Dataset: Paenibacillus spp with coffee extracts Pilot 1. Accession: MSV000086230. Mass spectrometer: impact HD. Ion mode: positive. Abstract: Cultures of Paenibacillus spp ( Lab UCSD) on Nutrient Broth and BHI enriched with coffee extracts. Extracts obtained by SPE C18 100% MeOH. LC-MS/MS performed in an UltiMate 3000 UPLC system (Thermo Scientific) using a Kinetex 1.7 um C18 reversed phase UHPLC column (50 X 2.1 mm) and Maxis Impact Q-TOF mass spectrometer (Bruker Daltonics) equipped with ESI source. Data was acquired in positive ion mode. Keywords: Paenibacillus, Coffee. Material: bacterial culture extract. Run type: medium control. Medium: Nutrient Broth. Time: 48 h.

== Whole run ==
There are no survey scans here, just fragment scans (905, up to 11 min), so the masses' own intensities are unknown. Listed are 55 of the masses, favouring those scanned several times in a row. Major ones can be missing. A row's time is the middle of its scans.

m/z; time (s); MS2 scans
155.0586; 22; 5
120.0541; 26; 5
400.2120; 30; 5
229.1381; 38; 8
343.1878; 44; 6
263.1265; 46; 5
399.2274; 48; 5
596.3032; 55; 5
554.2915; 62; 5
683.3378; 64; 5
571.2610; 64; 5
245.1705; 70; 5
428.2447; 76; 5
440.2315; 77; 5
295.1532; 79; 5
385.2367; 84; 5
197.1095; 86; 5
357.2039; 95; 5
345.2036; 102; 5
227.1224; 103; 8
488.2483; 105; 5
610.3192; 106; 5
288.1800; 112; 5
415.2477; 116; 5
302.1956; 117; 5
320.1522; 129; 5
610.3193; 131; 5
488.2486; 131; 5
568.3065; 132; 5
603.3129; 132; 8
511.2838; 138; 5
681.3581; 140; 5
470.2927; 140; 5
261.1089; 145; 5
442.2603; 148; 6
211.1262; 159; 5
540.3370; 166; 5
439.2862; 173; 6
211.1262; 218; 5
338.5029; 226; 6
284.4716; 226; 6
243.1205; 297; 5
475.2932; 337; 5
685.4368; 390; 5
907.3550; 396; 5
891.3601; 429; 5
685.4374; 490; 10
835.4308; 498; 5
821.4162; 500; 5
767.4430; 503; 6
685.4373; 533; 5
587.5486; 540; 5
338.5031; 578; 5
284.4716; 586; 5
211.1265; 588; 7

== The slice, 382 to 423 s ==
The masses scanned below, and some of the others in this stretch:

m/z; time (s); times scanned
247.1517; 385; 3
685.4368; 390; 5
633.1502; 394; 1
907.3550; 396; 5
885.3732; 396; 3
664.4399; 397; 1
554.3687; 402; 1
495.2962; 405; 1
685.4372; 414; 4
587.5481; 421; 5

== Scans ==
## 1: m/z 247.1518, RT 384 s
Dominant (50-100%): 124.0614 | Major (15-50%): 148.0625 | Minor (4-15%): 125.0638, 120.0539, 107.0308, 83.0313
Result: No confident formula. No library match.

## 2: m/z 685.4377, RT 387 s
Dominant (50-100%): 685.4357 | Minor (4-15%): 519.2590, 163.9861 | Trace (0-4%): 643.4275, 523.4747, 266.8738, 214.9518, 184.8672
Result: The ion is C42H63NaO4P+. This ion alone may not settle the call.

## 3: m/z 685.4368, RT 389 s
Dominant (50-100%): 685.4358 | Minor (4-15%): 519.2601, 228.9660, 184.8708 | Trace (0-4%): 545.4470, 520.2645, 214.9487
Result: The ion is C42H63NaO4P+. This ion alone may not settle the call.

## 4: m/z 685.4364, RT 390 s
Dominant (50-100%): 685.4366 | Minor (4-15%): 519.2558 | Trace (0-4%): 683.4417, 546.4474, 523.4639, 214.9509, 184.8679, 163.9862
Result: The ion is C42H63NaO4P+. This ion alone may not settle the call.

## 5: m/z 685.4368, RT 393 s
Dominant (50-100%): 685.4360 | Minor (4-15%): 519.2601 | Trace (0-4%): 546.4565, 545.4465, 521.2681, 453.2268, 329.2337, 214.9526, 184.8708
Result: Best ion formula, uncertain: C42H63NaO4P+. This ion alone may not settle the call.

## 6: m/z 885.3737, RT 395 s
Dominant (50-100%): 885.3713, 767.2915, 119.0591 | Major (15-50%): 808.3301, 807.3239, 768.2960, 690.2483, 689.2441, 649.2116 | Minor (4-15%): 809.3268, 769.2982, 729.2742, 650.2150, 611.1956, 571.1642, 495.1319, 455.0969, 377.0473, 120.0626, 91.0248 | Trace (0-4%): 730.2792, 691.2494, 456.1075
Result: Best ion formula, uncertain: C42H61O20+. This ion alone may not settle the call.

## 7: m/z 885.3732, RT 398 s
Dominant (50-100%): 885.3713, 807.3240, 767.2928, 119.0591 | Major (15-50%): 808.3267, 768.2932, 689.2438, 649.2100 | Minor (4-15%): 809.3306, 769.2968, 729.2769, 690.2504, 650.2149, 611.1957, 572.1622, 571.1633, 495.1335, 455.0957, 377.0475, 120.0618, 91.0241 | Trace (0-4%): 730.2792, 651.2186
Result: Best ion formula, uncertain: C42H61O20+. This ion alone may not settle the call.

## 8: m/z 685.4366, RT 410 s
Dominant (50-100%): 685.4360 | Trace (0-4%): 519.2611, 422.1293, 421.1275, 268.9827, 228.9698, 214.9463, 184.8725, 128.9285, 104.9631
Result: Best ion formula, uncertain: C42H63NaO4P+. This ion alone may not settle the call.

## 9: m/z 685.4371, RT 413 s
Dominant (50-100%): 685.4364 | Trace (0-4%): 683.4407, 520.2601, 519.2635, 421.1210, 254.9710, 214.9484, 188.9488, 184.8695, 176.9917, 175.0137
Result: Best ion formula, uncertain: C42H63NaO4P+. This ion alone may not settle the call.

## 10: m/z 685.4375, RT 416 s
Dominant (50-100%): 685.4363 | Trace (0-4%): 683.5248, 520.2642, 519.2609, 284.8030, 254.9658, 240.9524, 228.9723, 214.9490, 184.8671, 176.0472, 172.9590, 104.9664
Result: Best ion formula, uncertain: C42H63NaO4P+. This ion alone may not settle the call.

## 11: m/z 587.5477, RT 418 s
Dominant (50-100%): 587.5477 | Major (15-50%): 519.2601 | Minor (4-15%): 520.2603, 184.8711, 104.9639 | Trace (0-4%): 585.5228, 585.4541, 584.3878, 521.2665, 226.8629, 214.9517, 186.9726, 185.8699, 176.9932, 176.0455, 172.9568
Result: Reads as inorganic or metal-containing ion. This scan alone may not settle the call. (p = 0.78)

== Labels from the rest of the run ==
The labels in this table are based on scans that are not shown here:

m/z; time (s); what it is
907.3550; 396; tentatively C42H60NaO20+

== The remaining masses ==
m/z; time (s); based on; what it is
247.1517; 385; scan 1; unlabelled
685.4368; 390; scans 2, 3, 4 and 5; probably C42H63NaO4P+
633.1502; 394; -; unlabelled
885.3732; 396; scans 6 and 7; tentatively C42H61O20+
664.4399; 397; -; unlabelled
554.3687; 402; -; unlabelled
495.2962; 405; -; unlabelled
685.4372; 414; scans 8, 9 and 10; tentatively C42H63NaO4P+
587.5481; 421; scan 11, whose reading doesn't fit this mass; unlabelled